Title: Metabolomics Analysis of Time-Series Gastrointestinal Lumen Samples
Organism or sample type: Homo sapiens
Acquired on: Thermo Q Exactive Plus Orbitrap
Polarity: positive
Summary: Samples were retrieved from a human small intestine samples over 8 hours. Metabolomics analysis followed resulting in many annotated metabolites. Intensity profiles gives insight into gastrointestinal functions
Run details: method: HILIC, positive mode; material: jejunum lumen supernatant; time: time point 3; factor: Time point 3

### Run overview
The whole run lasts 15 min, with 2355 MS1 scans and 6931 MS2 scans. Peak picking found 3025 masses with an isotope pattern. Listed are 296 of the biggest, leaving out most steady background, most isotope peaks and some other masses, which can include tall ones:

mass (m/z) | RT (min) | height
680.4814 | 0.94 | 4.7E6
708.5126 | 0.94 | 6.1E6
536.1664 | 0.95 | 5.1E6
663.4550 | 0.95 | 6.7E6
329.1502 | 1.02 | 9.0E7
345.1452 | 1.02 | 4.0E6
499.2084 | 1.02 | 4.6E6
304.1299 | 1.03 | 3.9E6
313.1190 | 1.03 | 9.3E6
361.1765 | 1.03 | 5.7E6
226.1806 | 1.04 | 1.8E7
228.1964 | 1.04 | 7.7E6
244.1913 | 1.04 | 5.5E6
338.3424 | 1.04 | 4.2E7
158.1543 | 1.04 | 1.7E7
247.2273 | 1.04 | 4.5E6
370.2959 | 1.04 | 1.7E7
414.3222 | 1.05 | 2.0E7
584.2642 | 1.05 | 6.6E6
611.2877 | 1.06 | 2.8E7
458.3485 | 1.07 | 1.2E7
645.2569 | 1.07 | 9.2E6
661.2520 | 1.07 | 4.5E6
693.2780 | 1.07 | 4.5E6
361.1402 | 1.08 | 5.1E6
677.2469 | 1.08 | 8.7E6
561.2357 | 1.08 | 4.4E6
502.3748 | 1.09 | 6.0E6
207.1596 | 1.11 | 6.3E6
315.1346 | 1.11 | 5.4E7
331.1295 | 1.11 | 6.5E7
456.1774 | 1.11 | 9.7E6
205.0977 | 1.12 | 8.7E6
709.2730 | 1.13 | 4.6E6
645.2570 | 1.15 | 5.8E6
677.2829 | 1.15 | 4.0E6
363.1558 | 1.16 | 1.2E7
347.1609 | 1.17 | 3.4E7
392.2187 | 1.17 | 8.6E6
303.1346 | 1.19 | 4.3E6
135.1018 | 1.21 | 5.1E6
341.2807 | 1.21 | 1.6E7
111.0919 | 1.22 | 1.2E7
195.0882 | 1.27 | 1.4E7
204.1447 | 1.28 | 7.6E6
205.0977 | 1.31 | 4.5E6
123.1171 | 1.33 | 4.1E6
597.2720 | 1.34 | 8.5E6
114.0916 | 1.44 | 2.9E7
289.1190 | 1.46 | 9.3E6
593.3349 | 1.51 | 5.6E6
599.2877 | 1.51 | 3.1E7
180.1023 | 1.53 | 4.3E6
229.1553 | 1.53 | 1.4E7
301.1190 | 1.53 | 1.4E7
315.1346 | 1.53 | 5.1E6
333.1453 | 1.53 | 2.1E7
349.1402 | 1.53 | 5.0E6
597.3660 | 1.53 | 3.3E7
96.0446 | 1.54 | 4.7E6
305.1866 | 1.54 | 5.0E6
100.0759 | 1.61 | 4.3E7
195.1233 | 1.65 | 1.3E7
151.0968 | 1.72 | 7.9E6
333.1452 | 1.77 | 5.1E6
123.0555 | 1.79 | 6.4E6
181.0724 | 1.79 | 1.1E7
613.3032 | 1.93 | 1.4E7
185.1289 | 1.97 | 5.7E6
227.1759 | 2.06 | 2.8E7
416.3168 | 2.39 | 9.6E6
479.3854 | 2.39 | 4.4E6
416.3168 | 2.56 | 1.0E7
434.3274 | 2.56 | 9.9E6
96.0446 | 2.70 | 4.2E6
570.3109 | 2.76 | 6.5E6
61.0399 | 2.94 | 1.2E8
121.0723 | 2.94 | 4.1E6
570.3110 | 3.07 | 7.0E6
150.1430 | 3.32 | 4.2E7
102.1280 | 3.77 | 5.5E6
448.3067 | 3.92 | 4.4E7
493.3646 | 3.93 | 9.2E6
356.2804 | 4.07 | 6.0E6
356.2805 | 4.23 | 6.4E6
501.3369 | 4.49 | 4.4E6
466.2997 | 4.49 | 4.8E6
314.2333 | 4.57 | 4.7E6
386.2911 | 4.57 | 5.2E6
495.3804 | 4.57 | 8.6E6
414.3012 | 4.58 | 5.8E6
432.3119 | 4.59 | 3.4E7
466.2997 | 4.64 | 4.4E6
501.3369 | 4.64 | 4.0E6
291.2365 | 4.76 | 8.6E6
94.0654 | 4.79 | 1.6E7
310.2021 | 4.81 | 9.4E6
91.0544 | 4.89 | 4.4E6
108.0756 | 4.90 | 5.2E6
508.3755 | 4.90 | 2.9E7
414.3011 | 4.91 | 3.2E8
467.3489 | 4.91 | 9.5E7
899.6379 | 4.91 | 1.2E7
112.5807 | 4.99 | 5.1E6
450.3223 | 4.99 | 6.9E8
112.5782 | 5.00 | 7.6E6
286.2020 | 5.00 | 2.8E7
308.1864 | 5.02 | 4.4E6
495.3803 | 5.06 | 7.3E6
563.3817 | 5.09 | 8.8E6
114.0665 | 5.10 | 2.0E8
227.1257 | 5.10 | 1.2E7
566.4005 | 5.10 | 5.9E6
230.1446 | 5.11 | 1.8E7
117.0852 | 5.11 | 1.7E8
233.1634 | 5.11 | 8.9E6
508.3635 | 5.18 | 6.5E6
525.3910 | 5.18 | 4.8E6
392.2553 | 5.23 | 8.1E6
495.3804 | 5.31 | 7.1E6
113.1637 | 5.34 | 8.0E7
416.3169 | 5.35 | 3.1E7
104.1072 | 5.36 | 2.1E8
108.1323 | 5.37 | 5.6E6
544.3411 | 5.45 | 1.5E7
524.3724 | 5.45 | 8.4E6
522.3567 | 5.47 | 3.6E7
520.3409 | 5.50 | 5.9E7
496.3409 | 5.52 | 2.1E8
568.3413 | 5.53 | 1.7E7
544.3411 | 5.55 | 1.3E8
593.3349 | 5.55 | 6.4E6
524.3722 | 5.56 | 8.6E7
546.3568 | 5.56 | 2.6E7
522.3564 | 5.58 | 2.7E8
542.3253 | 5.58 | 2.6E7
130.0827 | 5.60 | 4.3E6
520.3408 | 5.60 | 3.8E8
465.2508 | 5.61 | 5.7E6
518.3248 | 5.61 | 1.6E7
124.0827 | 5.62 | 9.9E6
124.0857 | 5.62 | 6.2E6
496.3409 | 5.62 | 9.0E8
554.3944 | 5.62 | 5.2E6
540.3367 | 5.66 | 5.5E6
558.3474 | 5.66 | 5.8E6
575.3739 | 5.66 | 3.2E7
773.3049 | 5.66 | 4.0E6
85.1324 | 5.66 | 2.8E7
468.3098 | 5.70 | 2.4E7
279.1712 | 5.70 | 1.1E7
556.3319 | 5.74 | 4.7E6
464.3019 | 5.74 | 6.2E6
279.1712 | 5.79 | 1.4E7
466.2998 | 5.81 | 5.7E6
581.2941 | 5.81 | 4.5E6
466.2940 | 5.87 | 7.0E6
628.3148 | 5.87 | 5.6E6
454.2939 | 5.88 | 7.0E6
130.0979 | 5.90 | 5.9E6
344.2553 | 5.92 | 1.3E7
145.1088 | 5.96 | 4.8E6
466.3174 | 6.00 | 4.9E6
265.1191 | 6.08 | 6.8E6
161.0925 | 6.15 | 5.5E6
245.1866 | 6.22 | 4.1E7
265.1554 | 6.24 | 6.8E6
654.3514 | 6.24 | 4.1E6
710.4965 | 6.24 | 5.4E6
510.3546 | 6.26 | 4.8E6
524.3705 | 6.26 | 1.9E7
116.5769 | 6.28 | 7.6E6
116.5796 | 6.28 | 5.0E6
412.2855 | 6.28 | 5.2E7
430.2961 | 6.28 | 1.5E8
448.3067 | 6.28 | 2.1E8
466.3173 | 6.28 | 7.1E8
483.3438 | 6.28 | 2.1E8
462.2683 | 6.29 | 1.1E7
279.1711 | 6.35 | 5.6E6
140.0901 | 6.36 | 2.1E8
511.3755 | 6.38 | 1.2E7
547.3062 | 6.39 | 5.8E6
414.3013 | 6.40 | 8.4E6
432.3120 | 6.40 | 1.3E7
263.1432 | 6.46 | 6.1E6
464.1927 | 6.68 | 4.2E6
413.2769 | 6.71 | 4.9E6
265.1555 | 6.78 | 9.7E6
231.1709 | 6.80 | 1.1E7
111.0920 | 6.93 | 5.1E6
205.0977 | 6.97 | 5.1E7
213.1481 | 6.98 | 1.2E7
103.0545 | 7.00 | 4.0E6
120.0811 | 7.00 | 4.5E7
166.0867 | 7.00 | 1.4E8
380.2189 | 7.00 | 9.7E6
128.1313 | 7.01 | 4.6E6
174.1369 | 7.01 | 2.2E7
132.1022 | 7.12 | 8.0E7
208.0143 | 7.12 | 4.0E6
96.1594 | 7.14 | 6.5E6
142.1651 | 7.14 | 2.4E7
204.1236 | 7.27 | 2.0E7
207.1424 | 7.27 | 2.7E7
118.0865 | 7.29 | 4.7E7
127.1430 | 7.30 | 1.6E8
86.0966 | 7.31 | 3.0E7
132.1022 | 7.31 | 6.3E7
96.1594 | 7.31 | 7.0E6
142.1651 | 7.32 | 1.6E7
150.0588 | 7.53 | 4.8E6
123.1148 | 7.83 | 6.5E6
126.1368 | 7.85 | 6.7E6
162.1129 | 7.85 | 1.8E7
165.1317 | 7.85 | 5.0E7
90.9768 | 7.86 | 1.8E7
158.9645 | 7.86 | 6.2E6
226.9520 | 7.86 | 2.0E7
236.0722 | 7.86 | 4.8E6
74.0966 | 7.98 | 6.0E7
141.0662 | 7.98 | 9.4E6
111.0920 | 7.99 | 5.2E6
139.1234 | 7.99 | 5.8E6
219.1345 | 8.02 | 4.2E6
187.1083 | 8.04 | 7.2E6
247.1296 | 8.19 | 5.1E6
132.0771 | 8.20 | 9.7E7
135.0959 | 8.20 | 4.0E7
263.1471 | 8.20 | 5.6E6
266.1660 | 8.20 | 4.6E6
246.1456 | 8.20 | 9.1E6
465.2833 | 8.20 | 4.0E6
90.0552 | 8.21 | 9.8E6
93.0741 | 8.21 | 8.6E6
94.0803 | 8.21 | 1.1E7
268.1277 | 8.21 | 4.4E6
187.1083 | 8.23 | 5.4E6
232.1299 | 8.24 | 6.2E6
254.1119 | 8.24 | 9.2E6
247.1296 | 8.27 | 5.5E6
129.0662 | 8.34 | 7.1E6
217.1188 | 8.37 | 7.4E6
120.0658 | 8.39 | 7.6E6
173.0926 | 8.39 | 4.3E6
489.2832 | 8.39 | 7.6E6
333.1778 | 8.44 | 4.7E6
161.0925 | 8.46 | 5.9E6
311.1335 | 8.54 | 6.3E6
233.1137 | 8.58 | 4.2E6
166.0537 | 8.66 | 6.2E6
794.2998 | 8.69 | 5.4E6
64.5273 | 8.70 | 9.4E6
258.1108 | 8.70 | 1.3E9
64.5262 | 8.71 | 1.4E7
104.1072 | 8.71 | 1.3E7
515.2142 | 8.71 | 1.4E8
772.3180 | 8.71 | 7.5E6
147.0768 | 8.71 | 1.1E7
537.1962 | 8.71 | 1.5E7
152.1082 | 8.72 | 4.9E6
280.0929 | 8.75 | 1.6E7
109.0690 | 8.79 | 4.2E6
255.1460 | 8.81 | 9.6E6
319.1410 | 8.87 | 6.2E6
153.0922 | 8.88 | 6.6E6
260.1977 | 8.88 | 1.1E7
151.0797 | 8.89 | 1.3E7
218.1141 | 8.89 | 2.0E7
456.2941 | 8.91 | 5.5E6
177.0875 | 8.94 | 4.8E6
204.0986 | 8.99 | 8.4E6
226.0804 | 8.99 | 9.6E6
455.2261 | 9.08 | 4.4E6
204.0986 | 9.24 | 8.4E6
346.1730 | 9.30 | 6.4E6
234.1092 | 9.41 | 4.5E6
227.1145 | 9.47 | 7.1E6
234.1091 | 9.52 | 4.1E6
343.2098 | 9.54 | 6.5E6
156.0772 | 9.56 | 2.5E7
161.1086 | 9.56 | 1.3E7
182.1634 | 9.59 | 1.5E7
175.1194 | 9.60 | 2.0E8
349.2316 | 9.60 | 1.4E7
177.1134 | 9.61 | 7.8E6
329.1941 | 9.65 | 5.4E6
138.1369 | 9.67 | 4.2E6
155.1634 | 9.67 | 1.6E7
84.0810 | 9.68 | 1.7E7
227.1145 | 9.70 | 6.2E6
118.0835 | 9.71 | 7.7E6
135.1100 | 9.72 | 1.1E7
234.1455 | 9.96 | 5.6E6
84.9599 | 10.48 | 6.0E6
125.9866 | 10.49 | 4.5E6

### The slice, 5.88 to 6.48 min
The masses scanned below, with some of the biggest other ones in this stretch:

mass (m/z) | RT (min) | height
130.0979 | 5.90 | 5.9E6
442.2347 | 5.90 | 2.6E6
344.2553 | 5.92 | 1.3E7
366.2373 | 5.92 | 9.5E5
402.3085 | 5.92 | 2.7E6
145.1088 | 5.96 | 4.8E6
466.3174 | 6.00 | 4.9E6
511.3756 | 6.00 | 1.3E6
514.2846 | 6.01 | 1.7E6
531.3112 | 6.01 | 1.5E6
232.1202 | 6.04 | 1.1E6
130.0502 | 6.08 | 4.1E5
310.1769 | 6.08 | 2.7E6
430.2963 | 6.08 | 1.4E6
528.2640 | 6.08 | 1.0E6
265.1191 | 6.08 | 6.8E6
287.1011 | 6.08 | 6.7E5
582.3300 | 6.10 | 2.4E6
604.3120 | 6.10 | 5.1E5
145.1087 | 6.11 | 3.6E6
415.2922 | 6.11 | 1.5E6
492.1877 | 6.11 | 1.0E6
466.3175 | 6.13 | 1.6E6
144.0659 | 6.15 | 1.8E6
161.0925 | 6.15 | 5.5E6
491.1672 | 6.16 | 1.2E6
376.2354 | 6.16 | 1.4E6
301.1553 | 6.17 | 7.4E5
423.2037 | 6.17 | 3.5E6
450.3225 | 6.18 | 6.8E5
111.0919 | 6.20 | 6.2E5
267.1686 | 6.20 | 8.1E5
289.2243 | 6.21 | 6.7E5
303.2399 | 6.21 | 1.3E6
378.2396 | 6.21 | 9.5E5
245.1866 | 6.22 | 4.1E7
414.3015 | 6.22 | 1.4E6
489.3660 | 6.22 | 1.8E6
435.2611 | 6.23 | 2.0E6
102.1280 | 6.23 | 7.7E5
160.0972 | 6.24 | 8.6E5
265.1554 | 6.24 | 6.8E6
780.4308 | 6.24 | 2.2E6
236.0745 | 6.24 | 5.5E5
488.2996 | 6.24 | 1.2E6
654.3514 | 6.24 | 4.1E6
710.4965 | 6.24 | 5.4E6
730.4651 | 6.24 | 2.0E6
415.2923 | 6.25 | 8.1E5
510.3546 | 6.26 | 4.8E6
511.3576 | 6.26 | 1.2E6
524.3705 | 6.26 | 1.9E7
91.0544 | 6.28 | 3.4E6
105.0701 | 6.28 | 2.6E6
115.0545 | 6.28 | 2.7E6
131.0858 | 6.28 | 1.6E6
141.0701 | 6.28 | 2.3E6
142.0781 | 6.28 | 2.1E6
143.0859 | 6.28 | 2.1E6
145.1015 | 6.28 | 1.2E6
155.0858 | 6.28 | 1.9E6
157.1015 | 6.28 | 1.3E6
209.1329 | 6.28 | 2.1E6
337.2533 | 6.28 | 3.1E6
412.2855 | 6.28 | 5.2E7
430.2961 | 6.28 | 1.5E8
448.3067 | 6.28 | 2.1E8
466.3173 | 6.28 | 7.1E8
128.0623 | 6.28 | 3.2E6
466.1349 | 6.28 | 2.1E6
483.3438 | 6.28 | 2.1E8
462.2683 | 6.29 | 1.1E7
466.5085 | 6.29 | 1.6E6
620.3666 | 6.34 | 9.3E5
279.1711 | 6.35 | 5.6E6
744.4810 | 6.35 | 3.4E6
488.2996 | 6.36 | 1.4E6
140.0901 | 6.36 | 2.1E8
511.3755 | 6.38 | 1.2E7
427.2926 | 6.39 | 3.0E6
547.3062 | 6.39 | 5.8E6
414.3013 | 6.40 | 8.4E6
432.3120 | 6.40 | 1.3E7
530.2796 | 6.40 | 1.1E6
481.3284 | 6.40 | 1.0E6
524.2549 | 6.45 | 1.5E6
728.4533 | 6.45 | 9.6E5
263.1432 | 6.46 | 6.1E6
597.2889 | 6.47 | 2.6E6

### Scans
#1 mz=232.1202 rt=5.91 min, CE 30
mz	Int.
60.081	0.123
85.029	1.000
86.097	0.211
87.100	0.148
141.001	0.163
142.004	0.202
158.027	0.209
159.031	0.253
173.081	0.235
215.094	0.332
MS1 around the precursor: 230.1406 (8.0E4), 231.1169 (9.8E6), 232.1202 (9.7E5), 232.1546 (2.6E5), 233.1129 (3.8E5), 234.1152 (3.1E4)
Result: Losses from the precursor: NH3 to 215.094. Low-mass fragments fit 173.081 C8H13O4+, 86.097 C5H12N+, 85.029 C4H5O2+, 60.081 C3H10N+.

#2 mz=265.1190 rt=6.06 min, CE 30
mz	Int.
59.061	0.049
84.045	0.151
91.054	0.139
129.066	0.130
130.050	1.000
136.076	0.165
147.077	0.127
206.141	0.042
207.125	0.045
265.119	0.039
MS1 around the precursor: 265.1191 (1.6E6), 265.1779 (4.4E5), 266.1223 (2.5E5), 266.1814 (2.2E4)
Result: Neutral formula C13H16N2O4 ([M+H]+); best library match Phenylacetylglutamine, SMILES NC(=O)CCC(NC(=O)Cc1ccccc1)C(=O)O. Class: Carboxylic acids and derivatives.
Peak formulas, by exact mass:
  265.119 = C13H17N2O4+ (precursor)
  147.077 = C5H11N2O3+ (piece *NC(CCC(N)=O)C(=O)O)
  136.076 = C8H10NO+ (piece *NC(=O)Cc1ccccc1)
  130.050 = C5H8NO3+ (piece *C(CCC(N)=O)C(=O)O)
  129.066 = C5H9N2O2+
  91.054 = C7H7+ benzyl/tropylium
  84.045 = C4H6NO+

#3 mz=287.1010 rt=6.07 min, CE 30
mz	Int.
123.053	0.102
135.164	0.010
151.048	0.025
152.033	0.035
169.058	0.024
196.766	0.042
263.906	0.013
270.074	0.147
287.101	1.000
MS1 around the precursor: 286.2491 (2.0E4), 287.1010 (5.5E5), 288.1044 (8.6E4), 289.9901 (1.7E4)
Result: Comes out with scan 2, and the two masses fit one molecule, C13H16N2O4, as [M+H]+ there and [M+Na]+ here. Phenylacetylglutamine, C13H16N2O4, [M+Na]+, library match (level 2). SMILES NC(=O)CCC(NC(=O)Cc1ccccc1)C(=O)O. Compound class: Organic acids and derivatives / Carboxylic acids and derivatives.
Peak formulas, by exact mass:
  287.101 = C13H16N2NaO4+ (precursor)
  270.074 = C13H13NNaO4+ (loss of NH3)
  169.058 = C5H10N2NaO3+
  152.033 = C5H7NNaO3+
  151.048 = C5H8N2NaO2+
  123.053 = C4H8N2NaO+

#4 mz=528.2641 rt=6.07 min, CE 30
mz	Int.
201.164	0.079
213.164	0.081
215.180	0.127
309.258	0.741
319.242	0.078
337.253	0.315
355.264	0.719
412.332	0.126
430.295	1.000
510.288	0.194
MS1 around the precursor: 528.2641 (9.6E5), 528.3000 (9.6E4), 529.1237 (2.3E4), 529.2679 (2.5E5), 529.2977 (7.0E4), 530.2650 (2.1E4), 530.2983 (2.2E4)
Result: Ion C26H42NO8S+, likely [M+H]+ of C26H41NO8S; structure open. Confidence 0.97. Class: Steroids and steroid derivatives.
Chance of each structure for C26H41NO8S [M+H]+:
  CC(CCC(=O)NCC(=O)O)C1CCC2C3CCC4CC(OS(=O)(=O)O)CCC4(C)C3CC(=O)C12C (in silico) (0.22)
  something else (0.78)
Peak formulas, by exact mass:
  430.295 = C26H40NO4+ (loss of H2O4S)
  355.264 = C24H35O2+
  337.253 = C24H33O+
  319.242 = C24H31+
  309.258 = C23H33+
  215.180 = C16H23+
  213.164 = C16H21+
  201.164 = C15H21+

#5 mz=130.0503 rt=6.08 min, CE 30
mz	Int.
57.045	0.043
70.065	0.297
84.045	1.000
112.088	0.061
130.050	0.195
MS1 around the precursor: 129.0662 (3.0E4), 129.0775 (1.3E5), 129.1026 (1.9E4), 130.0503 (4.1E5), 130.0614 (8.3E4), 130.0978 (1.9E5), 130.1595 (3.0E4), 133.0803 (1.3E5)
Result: Comes out with scan 2, whose fragments include this mass, so it may be a piece broken off in the ion source. From this scan alone: Composition C5H8NO3+; not identified further. Possibly formed in the source. Confidence 1.00.
Peak formulas, by exact mass:
  130.050 = C5H8NO3+ (precursor)
  84.045 = C4H6NO+ (loss of CH2O2)

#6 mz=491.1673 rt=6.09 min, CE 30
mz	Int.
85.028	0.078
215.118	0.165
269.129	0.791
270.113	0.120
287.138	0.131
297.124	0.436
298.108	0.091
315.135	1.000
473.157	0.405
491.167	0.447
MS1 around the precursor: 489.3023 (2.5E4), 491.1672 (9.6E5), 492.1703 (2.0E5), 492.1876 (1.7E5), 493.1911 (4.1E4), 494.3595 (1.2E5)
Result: Best ion formula, uncertain: C23H27N2O10+. Confidence 0.53.
Peak formulas, by exact mass:
  491.167 = C23H27N2O10+ (precursor)
  473.157 = C23H25N2O9+ (loss of H2O)
  315.135 = C17H19N2O4+
  298.108 = C17H16NO4+
  297.124 = C17H17N2O3+
  270.113 = C16H16NO3+
  269.129 = C16H17N2O2+
  215.118 = C13H15N2O+
  85.028 = C4H5O2+

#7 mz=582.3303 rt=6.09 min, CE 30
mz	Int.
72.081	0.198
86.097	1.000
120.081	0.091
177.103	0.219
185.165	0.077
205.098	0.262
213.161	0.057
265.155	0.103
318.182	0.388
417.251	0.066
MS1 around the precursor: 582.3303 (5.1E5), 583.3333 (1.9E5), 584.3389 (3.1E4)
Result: Ion C31H44N5O6+, likely [M+H]+ of C31H43N5O6; structure open. Confidence 1.00.
Chance of each structure for C31H43N5O6 [M+H]+:
  CCC(C)C(NC(=O)C(Cc1ccccc1)NC(=O)CN)C(=O)NC(C(=O)NC(Cc1ccccc1)C(=O)O)C(C)C (in silico) (0.20)
  something else (0.80)
Peak formulas, by exact mass:
  417.251 = C22H33N4O4+
  318.182 = C17H24N3O3+
  265.155 = C14H21N2O3+
  213.161 = C11H21N2O2+
  205.098 = C11H13N2O2+
  185.165 = C10H21N2O+
  177.103 = C10H13N2O+
  120.081 = C8H10N+
  86.097 = C5H12N+
  72.081 = C4H10N+

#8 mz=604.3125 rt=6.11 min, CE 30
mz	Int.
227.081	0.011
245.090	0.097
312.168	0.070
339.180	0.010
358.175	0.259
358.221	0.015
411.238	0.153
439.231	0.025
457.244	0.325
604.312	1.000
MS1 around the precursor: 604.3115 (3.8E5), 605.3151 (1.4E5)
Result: Appears at about the same time as scan 7, and the two masses fit one molecule, C31H43N5O6, as [M+H]+ there and [M+Na]+ here. The ion is then C31H43N5NaO6+.
Peak formulas, by exact mass:
  604.312 = C31H43N5NaO6+ (precursor)
  457.244 = C22H34N4NaO5+
  439.231 = C22H32N4NaO4+
  411.238 = C21H32N4NaO3+
  358.221 = C16H33NNaO6+
  358.175 = C17H25N3NaO4+
  245.090 = C11H14N2NaO3+

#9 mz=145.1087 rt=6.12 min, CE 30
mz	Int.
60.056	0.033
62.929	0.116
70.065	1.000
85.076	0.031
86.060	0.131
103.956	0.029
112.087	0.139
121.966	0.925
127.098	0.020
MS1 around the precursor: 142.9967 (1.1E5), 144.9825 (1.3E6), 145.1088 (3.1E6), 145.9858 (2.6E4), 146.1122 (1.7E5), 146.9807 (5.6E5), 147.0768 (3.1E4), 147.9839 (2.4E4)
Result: Ion C5H13N4O+, likely [M+H]+ of C5H12N4O; structure open.

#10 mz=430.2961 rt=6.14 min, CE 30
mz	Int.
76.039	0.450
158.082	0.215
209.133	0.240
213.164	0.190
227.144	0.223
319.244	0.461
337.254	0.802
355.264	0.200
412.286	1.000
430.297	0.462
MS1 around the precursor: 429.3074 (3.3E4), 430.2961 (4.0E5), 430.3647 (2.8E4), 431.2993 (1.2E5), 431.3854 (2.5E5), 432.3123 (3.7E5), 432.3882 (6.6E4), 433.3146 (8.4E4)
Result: Appears at about the same time as scan 4, which has this ion among its fragments, so it may be a piece broken off in the ion source. From this scan alone: Composition C26H40NO4+; not identified further. Confidence 1.00. Class: Steroids and steroid derivatives.
Peak formulas, by exact mass:
  430.297 = C26H40NO4+ (precursor)
  412.286 = C26H38NO3+ (loss of H2O)
  355.264 = C24H35O2+ (loss of C2H5NO2)
  337.254 = C24H33O+ (loss of C2H7NO3)
  319.244 = C24H31+
  227.144 = C16H19O+
  213.164 = C16H21+
  209.133 = C16H17+
  158.082 = C7H12NO3+
  76.039 = C2H6NO2+

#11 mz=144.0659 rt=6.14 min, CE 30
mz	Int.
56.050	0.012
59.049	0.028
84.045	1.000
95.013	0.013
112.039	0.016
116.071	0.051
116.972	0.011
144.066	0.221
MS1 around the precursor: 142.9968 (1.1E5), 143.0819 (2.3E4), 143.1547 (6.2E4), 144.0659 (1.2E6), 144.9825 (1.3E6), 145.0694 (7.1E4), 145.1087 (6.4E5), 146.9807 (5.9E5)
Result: Composition C6H10NO3+; not identified further. Confidence 1.00. Class: Carboxylic acids and derivatives.
Peak formulas, by exact mass:
  144.066 = C6H10NO3+ (precursor)
  116.071 = C5H10NO2+ (loss of CO)
  84.045 = C4H6NO+ (loss of C2H4O2)

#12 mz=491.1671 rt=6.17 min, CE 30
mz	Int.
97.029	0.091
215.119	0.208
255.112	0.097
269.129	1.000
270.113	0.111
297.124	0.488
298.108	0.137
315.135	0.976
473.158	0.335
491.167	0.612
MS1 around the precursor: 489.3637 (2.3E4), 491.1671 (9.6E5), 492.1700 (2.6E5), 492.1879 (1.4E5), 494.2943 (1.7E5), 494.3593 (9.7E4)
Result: Best ion formula, uncertain: C23H27N2O10+. Confidence 0.53.
Peak formulas, by exact mass:
  491.167 = C23H27N2O10+ (precursor)
  473.158 = C23H25N2O9+ (loss of H2O)
  315.135 = C17H19N2O4+
  298.108 = C17H16NO4+
  297.124 = C17H17N2O3+
  270.113 = C16H16NO3+
  269.129 = C16H17N2O2+
  215.119 = C13H15N2O+
  97.029 = C5H5O2+

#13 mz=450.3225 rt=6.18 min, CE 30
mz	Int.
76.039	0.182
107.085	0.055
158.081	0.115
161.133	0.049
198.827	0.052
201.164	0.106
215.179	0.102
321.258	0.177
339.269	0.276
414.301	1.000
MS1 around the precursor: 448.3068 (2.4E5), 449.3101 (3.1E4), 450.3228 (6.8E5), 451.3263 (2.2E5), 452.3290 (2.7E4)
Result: Level 3: C26H43NO5 | [M+H]+ | Glycoursodeoxycholic acid or isomer | CC(CCC(=O)NCC(=O)O)C1CCC2C3C(O)CC4CC(O)CCC4(C)C3CCC12C The isomer glycodeoxycholic acid (CC(CCC(=O)NCC(=O)O)C1CCC2C3CCC4CC(O)CCC4(C)C3CC(O)C12C) fits about as well. Compound class: Lipids and lipid-like molecules / Steroids and steroid derivatives.
Peak formulas, by exact mass:
  414.301 = C26H40NO3+ (loss of 2 H2O)
  339.269 = C24H35O+
  321.258 = C24H33+
  215.179 = C16H23+
  201.164 = C15H21+
  161.133 = C12H17+
  158.081 = C7H12NO3+
  76.039 = C2H6NO2+

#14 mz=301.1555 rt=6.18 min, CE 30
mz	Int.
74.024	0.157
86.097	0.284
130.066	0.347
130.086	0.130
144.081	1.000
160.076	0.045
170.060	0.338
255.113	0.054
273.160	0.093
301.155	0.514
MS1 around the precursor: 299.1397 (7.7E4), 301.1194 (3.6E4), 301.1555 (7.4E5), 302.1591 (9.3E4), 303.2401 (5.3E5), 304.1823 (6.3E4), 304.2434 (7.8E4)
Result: Composition C17H21N2O3+; not identified further. Confidence 0.99.
Peak formulas, by exact mass:
  301.155 = C17H21N2O3+ (precursor)
  273.160 = C16H21N2O2+ (loss of CO)
  255.113 = C15H15N2O2+ (loss of C2H6O)
  170.060 = C11H8NO+
  160.076 = C10H10NO+
  144.081 = C10H10N+
  130.086 = C6H12NO2+
  130.066 = C9H8N+
  86.097 = C5H12N+
  74.024 = C2H4NO2+

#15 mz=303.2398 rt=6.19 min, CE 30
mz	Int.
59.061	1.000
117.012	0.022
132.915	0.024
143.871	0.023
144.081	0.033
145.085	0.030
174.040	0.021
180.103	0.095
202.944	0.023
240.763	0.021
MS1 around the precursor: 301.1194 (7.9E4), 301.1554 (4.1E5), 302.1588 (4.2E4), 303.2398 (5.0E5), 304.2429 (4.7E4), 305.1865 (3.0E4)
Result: Tentative formulas, best first: C14H31N4O3+, score 0.38. Low-mass fragments fit 59.061 C2H7N2+.

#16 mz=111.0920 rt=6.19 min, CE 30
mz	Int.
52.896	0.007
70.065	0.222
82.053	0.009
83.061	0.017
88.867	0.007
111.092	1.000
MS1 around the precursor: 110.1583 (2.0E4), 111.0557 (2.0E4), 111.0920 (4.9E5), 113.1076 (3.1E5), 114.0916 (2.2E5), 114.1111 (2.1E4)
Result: Composition C6H11N2+; not identified further. Confidence 1.00.
Peak formulas, by exact mass:
  111.092 = C6H11N2+ (precursor)
  83.061 = C4H7N2+ (loss of C2H4)
  70.065 = C4H8N+ (loss of C2H3N)

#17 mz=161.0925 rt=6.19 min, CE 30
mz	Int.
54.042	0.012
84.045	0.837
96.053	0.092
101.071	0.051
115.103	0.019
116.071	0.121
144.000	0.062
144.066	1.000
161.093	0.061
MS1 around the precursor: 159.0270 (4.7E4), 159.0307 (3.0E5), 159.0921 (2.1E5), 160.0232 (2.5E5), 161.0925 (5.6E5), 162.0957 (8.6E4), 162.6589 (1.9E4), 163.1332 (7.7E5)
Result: Composition C6H13N2O3+; not identified further. Confidence 1.00. Class: Carboxylic acids and derivatives.
Peak formulas, by exact mass:
  161.093 = C6H13N2O3+ (precursor)
  144.066 = C6H10NO3+ (loss of NH3)
  116.071 = C5H10NO2+ (loss of CH3NO)
  101.071 = C4H9N2O+ (loss of C2H4O2)
  84.045 = C4H6NO+ (loss of C2H7NO2)

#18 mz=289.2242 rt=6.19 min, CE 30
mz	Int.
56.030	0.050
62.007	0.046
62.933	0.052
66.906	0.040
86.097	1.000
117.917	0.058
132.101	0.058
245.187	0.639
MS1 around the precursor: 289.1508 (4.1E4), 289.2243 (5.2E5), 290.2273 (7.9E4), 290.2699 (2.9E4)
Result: Tentative formulas, best first: C13H29N4O3+, score 0.63. The first would be C13H28N4O3 as [M+H]+. Assuming C13H29N4O3+: peaks explained: 245.187 C12H25N2O3+, 132.101 C6H14NO2+, 86.097 C5H12N+.

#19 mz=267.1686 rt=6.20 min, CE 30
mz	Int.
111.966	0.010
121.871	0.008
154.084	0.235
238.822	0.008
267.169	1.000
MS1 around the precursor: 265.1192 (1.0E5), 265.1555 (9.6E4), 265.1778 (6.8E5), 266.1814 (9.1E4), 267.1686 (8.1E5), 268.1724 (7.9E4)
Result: Ion C12H24N2NaO3+, likely [M+Na]+ of C12H24N2O3; structure open. Confidence 0.77. Class: Carboxylic acids and derivatives.
Chance of each structure for C12H24N2O3 [M+Na]+:
  Leucylleucine, CC(C)CC(N)C(=O)NC(CC(C)C)C(=O)O (0.27)
  something else (0.73)
Peak formulas, by exact mass:
  267.169 = C12H24N2NaO3+ (precursor)
  154.084 = C6H13NNaO2+

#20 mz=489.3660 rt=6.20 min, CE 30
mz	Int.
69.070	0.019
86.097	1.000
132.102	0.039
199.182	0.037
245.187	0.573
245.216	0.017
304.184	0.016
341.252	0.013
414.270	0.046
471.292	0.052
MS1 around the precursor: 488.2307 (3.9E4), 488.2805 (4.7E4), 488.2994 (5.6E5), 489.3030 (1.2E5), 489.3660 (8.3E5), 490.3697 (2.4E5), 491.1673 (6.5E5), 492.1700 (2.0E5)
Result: Comes out with scan 19, and together they fit one molecule, C12H24N2O3, as [M+Na]+ there and [2M+H]+ here. That would make the ion C24H49N4O6+.
Peak formulas, by exact mass:
  245.187 = C12H25N2O3+
  86.097 = C5H12N+

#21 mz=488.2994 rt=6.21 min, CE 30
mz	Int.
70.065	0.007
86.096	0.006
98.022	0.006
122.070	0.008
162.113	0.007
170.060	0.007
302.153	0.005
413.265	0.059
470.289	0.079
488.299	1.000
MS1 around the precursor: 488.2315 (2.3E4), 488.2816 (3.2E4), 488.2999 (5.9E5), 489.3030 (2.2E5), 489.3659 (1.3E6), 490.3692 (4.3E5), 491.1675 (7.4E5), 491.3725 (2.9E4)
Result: [M+Na]+ of C26H43NO6: glycocholic acid, CC(CCC(=O)NCC(=O)O)C1CCC2C3C(O)CC4CC(O)CCC4(C)C3CC(O)C12C, or an isomer much like it. Confidence 0.95. Class: Steroids and steroid derivatives.
Chance of each structure for C26H43NO6 [M+Na]+:
  glycocholic acid, CC(CCC(=O)NCC(=O)O)C1CCC2C3C(O)CC4CC(O)CCC4(C)C3CC(O)C12C (0.35)
  glycohyocholic acid, CC(CCC(=O)NCC(=O)O)C1CCC2C3C(O)C(O)C4CC(O)CCC4(C)C3CCC12C (0.08)
  CC(CCC(=O)NCC(=O)O)C1CCC2C3CC(O)C4CC(O)CCC4(C)C3CC(O)C12C (0.07)
  CC(CCC(=O)NCC(=O)O)C1CCC2C3(O)CCC4CC(O)CCC4(C)C3CC(O)C12C (0.05)
  something else (0.45)
Peak formulas, by exact mass:
  488.299 = C26H43NNaO6+ (precursor)
  470.289 = C26H41NNaO5+ (loss of H2O)
  170.060 = C11H8NO+
  162.113 = C7H16NO3+
  98.022 = C2H5NNaO2+
  86.096 = C5H12N+
  70.065 = C4H8N+

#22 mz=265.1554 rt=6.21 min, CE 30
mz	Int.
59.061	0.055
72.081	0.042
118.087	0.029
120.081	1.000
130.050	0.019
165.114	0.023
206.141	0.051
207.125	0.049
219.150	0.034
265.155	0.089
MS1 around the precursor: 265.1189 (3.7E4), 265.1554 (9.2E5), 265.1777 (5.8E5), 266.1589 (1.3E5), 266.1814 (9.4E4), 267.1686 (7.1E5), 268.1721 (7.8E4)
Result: Composition C14H21N2O3+; not identified further. Confidence 1.00. Class: Carboxylic acids and derivatives.
Peak formulas, by exact mass:
  265.155 = C14H21N2O3+ (precursor)
  120.081 = C8H10N+
  72.081 = C4H10N+
  59.061 = C2H7N2+

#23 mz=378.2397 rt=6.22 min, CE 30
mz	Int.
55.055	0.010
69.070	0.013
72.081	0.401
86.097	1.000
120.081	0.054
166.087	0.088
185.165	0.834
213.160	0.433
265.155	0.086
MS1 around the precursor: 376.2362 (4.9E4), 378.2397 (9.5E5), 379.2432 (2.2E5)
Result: Ion C20H32N3O4+, likely [M+H]+ of C20H31N3O4; structure open. Confidence 1.00. Class: Polypeptides.
Chance of each structure for C20H31N3O4 [M+H]+:
  Ile-Val-Phe, CCC(C)C(N)C(=O)NC(C(=O)NC(Cc1ccccc1)C(=O)O)C(C)C (0.44)
  Leu-Val-Phe, CC(C)CC(N)C(=O)NC(C(=O)NC(Cc1ccccc1)C(=O)O)C(C)C (0.04)
  Val-Ile-Phe, CCC(C)C(NC(=O)C(N)C(C)C)C(=O)NC(Cc1ccccc1)C(=O)O (0.03)
  something else (0.49)
Peak formulas, by exact mass:
  265.155 = C14H21N2O3+
  213.160 = C11H21N2O2+
  185.165 = C10H21N2O+
  166.087 = C9H12NO2+
  120.081 = C8H10N+
  86.097 = C5H12N+
  72.081 = C4H10N+

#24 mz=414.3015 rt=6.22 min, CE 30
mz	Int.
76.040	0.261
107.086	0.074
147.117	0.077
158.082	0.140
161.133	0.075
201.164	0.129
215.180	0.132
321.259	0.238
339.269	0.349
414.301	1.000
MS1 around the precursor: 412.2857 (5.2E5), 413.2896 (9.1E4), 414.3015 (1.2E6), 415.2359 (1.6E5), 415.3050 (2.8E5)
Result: Composition C26H40NO3+; not identified further. Confidence 1.00. Class: Steroids and steroid derivatives.
Peak formulas, by exact mass:
  414.301 = C26H40NO3+ (precursor)
  339.269 = C24H35O+ (loss of C2H5NO2)
  321.259 = C24H33+ (loss of C2H7NO3)
  215.180 = C16H23+
  201.164 = C15H21+
  161.133 = C12H17+
  158.082 = C7H12NO3+
  147.117 = C11H15+
  107.086 = C8H11+
  76.040 = C2H6NO2+

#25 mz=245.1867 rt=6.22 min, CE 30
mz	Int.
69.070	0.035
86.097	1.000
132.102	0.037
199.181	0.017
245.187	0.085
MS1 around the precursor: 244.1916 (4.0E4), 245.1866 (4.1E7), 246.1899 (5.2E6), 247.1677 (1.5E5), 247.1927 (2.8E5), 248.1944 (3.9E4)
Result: Appears at about the same time as scan 19, and the two masses fit one molecule, C12H24N2O3, as [M+Na]+ there and [M+H]+ here. That would make the ion C12H25N2O3+.
Chance of each structure for C12H24N2O3 [M+H]+:
  Isoleucylisoleucine, CCC(C)C(N)C(=O)NC(C(=O)O)C(C)CC (0.06)
  Leucylleucine, CC(C)CC(N)C(=O)NC(CC(C)C)C(=O)O (0.05)
  H-Leu-Ile-OH, CCC(C)C(NC(=O)C(N)CC(C)C)C(=O)O (0.05)
  H-Ile-Leu-OH, CCC(C)C(N)C(=O)NC(CC(C)C)C(=O)O (0.04)
  something else (0.80)
Peak formulas, by exact mass:
  245.187 = C12H25N2O3+ (precursor)
  86.097 = C5H12N+

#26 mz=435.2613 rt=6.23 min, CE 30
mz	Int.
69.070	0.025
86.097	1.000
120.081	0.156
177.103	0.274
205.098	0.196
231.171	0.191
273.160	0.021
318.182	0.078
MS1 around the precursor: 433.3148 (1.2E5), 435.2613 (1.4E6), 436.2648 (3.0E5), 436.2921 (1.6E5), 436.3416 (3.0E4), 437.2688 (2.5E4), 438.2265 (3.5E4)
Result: Ion C22H35N4O5+, likely [M+H]+ of C22H34N4O5; structure open. Confidence 1.00. Class: Polypeptides.
Peak formulas, by exact mass:
  318.182 = C17H24N3O3+
  231.171 = C11H23N2O3+
  205.098 = C11H13N2O2+
  177.103 = C10H13N2O+
  120.081 = C8H10N+
  86.097 = C5H12N+

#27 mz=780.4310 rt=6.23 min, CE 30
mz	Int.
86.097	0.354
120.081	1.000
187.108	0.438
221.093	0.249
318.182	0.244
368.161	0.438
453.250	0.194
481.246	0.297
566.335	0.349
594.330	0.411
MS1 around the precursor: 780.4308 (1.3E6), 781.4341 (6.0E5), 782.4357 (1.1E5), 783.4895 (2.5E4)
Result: Ion C40H58N7O9+, likely [M+H]+ of C40H57N7O9; structure open. Confidence 0.89. Class: Polypeptides.
Peak formulas, by exact mass:
  594.330 = C32H44N5O6+
  481.246 = C26H33N4O5+
  368.161 = C20H22N3O4+
  318.182 = C17H24N3O3+
  221.093 = C11H13N2O3+
  187.108 = C8H15N2O3+
  120.081 = C8H10N+
  86.097 = C5H12N+

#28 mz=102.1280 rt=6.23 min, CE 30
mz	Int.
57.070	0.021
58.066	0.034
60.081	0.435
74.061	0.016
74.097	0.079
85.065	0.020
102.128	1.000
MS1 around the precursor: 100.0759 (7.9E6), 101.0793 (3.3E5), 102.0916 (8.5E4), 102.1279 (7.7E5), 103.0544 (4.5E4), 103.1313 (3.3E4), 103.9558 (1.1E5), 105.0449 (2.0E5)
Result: Composition C6H16N+; not identified further. Confidence 1.00. Class: Organonitrogen compounds.
Peak formulas, by exact mass:
  102.128 = C6H16N+ (precursor)
  74.097 = C4H12N+ (loss of C2H4)
  60.081 = C3H10N+ (loss of C3H6)
  58.066 = C3H8N+ (loss of C3H8)
  57.070 = C4H9+ (loss of C2H7N)

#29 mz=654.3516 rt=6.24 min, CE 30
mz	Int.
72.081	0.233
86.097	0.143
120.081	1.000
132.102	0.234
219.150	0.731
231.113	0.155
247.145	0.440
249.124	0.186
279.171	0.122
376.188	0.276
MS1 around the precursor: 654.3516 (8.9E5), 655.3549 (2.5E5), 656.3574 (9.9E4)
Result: Ion C34H48N5O8+, likely [M+H]+ of C34H47N5O8; structure open. Confidence 1.00. Class: Carboxylic acids and derivatives.
Chance of each structure for C34H47N5O8 [M+H]+:
  CC(C)CC(NC(=O)C(Cc1ccccc1)NC(=O)C(CCC(=O)O)NC(=O)C(NC(=O)C(N)Cc1ccccc1)C(C)C)C(=O)O (in silico) (0.14)
  CCC(C)C(NC(=O)C(Cc1ccccc1)NC(=O)C(CCC(=O)O)NC(=O)C(NC(=O)C(N)Cc1ccccc1)C(C)C)C(=O)O (in silico) (0.03)
  something else (0.83)
Peak formulas, by exact mass:
  376.188 = C19H26N3O5+
  279.171 = C15H23N2O3+
  249.124 = C13H17N2O3+
  247.145 = C14H19N2O2+
  231.113 = C13H15N2O2+
  219.150 = C13H19N2O+
  132.102 = C6H14NO2+
  120.081 = C8H10N+
  86.097 = C5H12N+
  72.081 = C4H10N+

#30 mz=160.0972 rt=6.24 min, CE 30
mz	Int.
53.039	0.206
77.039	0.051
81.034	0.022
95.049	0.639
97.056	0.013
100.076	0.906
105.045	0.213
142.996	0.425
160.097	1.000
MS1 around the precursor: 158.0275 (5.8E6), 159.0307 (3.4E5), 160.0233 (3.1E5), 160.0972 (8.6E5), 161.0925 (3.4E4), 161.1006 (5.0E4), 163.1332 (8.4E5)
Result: Ion C7H14NO3+, likely [M+H]+ of C7H13NO3; structure open. Confidence 0.72.
Peak formulas, by exact mass:
  160.097 = C7H14NO3+ (precursor)
  100.076 = C5H10NO+ (loss of C2H4O2)
  95.049 = C6H7O+
  77.039 = C6H5+
  53.039 = C4H5+

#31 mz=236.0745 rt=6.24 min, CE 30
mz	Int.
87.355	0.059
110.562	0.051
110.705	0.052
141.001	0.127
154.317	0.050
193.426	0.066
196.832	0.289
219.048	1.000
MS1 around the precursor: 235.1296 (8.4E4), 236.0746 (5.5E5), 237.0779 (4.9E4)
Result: Composition C12H14NO2S+; not identified further. A better scan would help confirm this. Confidence 0.95.
Peak formulas, by exact mass:
  219.048 = C12H11O2S+ (loss of NH3)
  141.001 = C6H5O2S+ (loss of C6H9N)

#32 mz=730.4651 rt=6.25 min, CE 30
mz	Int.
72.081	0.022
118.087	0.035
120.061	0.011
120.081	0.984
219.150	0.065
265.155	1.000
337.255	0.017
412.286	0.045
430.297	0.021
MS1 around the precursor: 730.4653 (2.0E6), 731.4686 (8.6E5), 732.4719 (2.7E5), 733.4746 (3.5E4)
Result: Tentative formulas, best first: C40H64N3O9+, score 0.42. Low-mass fragments fit 120.081 C8H10N+.

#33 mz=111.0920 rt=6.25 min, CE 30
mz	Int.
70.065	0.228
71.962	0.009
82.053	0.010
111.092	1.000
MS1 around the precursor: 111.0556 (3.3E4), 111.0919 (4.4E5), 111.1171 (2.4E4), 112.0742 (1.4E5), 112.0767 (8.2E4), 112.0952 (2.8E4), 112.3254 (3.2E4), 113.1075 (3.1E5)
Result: Composition C6H11N2+; not identified further. Confidence 0.98.
Peak formulas, by exact mass:
  111.092 = C6H11N2+ (precursor)
  70.065 = C4H8N+ (loss of C2H3N)

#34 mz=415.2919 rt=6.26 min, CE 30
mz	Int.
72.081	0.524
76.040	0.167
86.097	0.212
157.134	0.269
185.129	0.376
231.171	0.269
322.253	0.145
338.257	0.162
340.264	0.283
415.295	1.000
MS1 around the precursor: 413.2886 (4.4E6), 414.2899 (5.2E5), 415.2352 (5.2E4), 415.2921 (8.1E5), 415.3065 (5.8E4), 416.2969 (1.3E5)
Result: Low-mass fragments fit 157.134 C8H17N2O+, 86.097 C5H12N+, 76.040 C2H6NO2+, 72.081 C4H10N+.

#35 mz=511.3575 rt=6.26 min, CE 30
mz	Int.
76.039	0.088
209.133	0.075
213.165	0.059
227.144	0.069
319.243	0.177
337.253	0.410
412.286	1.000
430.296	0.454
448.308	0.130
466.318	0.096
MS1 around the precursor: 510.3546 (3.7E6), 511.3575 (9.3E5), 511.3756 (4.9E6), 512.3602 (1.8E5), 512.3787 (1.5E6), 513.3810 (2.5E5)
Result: Tentative formulas, best first: C28H51N2O4S+, score 0.24. Low-mass fragments fit 76.039 C2H6NO2+. The spectrum may be mixed.

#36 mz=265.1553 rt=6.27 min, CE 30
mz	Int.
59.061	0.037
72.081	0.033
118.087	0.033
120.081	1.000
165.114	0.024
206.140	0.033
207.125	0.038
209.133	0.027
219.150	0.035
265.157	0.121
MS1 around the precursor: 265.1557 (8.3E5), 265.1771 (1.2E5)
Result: Composition C14H21N2O3+; not identified further. Confidence 1.00. Class: Carboxylic acids and derivatives.
Peak formulas, by exact mass:
  265.157 = C14H21N2O3+ (precursor)
  120.081 = C8H10N+

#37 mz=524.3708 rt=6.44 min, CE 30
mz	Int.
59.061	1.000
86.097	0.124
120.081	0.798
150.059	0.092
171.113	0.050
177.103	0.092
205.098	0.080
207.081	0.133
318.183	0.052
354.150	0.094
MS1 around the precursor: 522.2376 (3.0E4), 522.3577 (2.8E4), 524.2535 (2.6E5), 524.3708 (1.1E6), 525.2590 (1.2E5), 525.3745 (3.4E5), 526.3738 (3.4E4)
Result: Composition C28H50N3O6+; not identified further. This ion alone may not settle the call. Confidence 0.91.
Peak formulas, by exact mass:
  207.081 = C15H11O+
  205.098 = C11H13N2O2+
  177.103 = C10H13N2O+
  171.113 = C8H15N2O2+
  120.081 = C8H10N+
  86.097 = C5H12N+
  59.061 = C2H7N2+

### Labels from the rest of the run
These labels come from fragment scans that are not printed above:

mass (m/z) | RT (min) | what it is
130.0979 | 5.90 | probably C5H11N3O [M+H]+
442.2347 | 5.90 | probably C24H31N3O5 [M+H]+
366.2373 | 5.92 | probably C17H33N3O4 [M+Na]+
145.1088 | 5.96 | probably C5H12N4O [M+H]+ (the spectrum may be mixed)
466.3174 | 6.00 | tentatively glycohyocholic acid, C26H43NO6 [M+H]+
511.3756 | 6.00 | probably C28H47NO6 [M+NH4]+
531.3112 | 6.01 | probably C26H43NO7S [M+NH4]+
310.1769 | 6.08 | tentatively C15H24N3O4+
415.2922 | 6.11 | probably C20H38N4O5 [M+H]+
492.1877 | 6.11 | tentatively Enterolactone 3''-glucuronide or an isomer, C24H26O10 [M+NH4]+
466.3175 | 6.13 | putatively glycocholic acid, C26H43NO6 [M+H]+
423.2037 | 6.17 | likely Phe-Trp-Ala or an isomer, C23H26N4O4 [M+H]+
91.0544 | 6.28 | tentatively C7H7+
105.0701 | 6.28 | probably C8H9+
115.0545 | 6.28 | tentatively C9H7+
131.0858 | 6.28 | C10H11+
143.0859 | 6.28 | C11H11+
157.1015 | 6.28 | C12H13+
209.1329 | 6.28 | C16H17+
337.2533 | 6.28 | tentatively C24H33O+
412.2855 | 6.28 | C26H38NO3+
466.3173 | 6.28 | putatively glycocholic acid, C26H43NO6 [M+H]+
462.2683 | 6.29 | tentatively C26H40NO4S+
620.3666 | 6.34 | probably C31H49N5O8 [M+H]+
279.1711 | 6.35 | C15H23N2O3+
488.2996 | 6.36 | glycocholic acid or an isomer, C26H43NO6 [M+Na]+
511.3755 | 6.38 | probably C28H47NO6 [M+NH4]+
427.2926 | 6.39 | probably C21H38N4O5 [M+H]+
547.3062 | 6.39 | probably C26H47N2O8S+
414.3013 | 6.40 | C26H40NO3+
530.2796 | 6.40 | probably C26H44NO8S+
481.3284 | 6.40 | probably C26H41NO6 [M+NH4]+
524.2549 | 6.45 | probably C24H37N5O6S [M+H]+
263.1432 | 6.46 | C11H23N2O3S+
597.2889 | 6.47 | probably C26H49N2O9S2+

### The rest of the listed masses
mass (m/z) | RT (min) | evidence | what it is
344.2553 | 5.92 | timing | probably [M+H]+ of the molecule that gives 366.2373 (C17H33N3O4)
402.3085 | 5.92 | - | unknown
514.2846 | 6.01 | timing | probably [M+H]+ of the molecule that gives 531.3112 (C26H43NO7S)
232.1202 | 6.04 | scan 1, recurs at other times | unknown (perhaps background, or a peak's tail)
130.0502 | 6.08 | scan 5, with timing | C5H8NO3+, probably an in-source fragment of the molecule that gives 265.1191 (putatively Phenylacetylglutamine)
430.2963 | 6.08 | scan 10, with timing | C26H40NO4+, probably an in-source fragment of the molecule that gives 528.2640 (C26H41NO8S)
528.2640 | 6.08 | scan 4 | probably C26H41NO8S [M+H]+
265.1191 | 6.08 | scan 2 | putatively Phenylacetylglutamine, C13H16N2O4 [M+H]+
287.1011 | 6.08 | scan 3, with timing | probably [M+Na]+ of the molecule that gives 265.1191 (putatively Phenylacetylglutamine)
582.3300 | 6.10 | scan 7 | probably C31H43N5O6 [M+H]+
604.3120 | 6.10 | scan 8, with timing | probably [M+Na]+ of the molecule that gives 582.3300 (C31H43N5O6)
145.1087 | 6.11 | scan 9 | probably C5H12N4O [M+H]+
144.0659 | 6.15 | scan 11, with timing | C6H10NO3+, probably an in-source fragment of the molecule that gives 161.0925 (C6H13N2O3+)
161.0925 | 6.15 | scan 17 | C6H13N2O3+
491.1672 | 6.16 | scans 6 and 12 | tentatively C23H27N2O10+
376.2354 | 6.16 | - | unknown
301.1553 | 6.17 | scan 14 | C17H21N2O3+
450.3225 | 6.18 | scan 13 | tentatively Glycoursodeoxycholic acid or an isomer, C26H43NO5 [M+H]+
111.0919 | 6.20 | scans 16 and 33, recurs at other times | C6H11N2+ (perhaps background, or a peak's tail)
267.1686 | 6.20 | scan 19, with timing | probably [M+Na]+ of the molecule that gives 245.1866 (C12H24N2O3)
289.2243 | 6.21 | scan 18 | unknown
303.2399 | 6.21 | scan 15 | unknown
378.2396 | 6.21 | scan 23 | probably C20H31N3O4 [M+H]+
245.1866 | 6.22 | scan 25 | probably C12H24N2O3 [M+H]+
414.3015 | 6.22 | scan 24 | C26H40NO3+
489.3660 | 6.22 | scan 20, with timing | probably [2M+H]+ of the molecule that gives 245.1866 (C12H24N2O3)
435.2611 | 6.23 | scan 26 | probably C22H34N4O5 [M+H]+
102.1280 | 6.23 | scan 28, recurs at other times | C6H16N+ (perhaps background, or a peak's tail)
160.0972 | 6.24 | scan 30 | probably C7H13NO3 [M+H]+
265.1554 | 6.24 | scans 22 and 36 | C14H21N2O3+
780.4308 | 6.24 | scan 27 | probably C40H57N7O9 [M+H]+
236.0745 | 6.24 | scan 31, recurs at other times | probably C12H14NO2S+ (perhaps background, or a peak's tail)
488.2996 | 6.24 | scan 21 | glycocholic acid or an isomer, C26H43NO6 [M+Na]+
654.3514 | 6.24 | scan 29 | probably C34H47N5O8 [M+H]+
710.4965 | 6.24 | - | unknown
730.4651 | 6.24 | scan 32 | unknown
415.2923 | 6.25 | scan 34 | unknown
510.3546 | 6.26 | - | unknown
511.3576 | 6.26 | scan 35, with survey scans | probably an isotope peak of 510.3546
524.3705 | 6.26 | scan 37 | probably C28H50N3O6+
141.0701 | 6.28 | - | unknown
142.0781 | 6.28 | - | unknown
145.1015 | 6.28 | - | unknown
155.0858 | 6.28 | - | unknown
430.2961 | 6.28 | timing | probably [M+H-2H2O]+ of the molecule that gives 466.3173 (putatively glycocholic acid)
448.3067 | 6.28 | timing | probably [M+H-H2O]+ of the molecule that gives 466.3173 (putatively glycocholic acid)
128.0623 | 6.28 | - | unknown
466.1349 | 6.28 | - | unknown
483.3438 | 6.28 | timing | probably [M+NH4]+ of the molecule that gives 466.3173 (putatively glycocholic acid)
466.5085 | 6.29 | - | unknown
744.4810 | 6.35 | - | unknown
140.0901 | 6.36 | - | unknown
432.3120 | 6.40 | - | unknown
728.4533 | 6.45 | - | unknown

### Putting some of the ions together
- At 5.92 min, 2 masses probably come from one molecule, C17H33N3O4: 366.2373 [M+Na]+ and 344.2553 [M+H]+.
- At 6.01 min, 2 masses probably come from one molecule, C26H43NO7S: 531.3112 [M+NH4]+ and 514.2846 [M+H]+.
- At 6.08 min, 2 masses probably come from one molecule, C26H41NO8S: 528.2640 [M+H]+ and 430.2963 fragment.
- At 6.08 min, 3 masses probably come from one molecule, putatively Phenylacetylglutamine (C13H16N2O4): 265.1191 [M+H]+, 287.1011 [M+Na]+ and 130.0502 fragment.
- At 6.10 min, 2 masses probably come from one molecule, C31H43N5O6: 582.3300 [M+H]+ and 604.3120 [M+Na]+.
- At 6.22 min, 3 masses probably come from one molecule, C12H24N2O3: 245.1866 [M+H]+, 267.1686 [M+Na]+ and 489.3660 [2M+H]+.
- At 6.28 min, 4 masses probably come from one molecule, putatively glycocholic acid (C26H43NO6): 466.3173 [M+H]+, 483.3438 [M+NH4]+, 448.3067 [M+H-H2O]+ and 430.2961 [M+H-2H2O]+.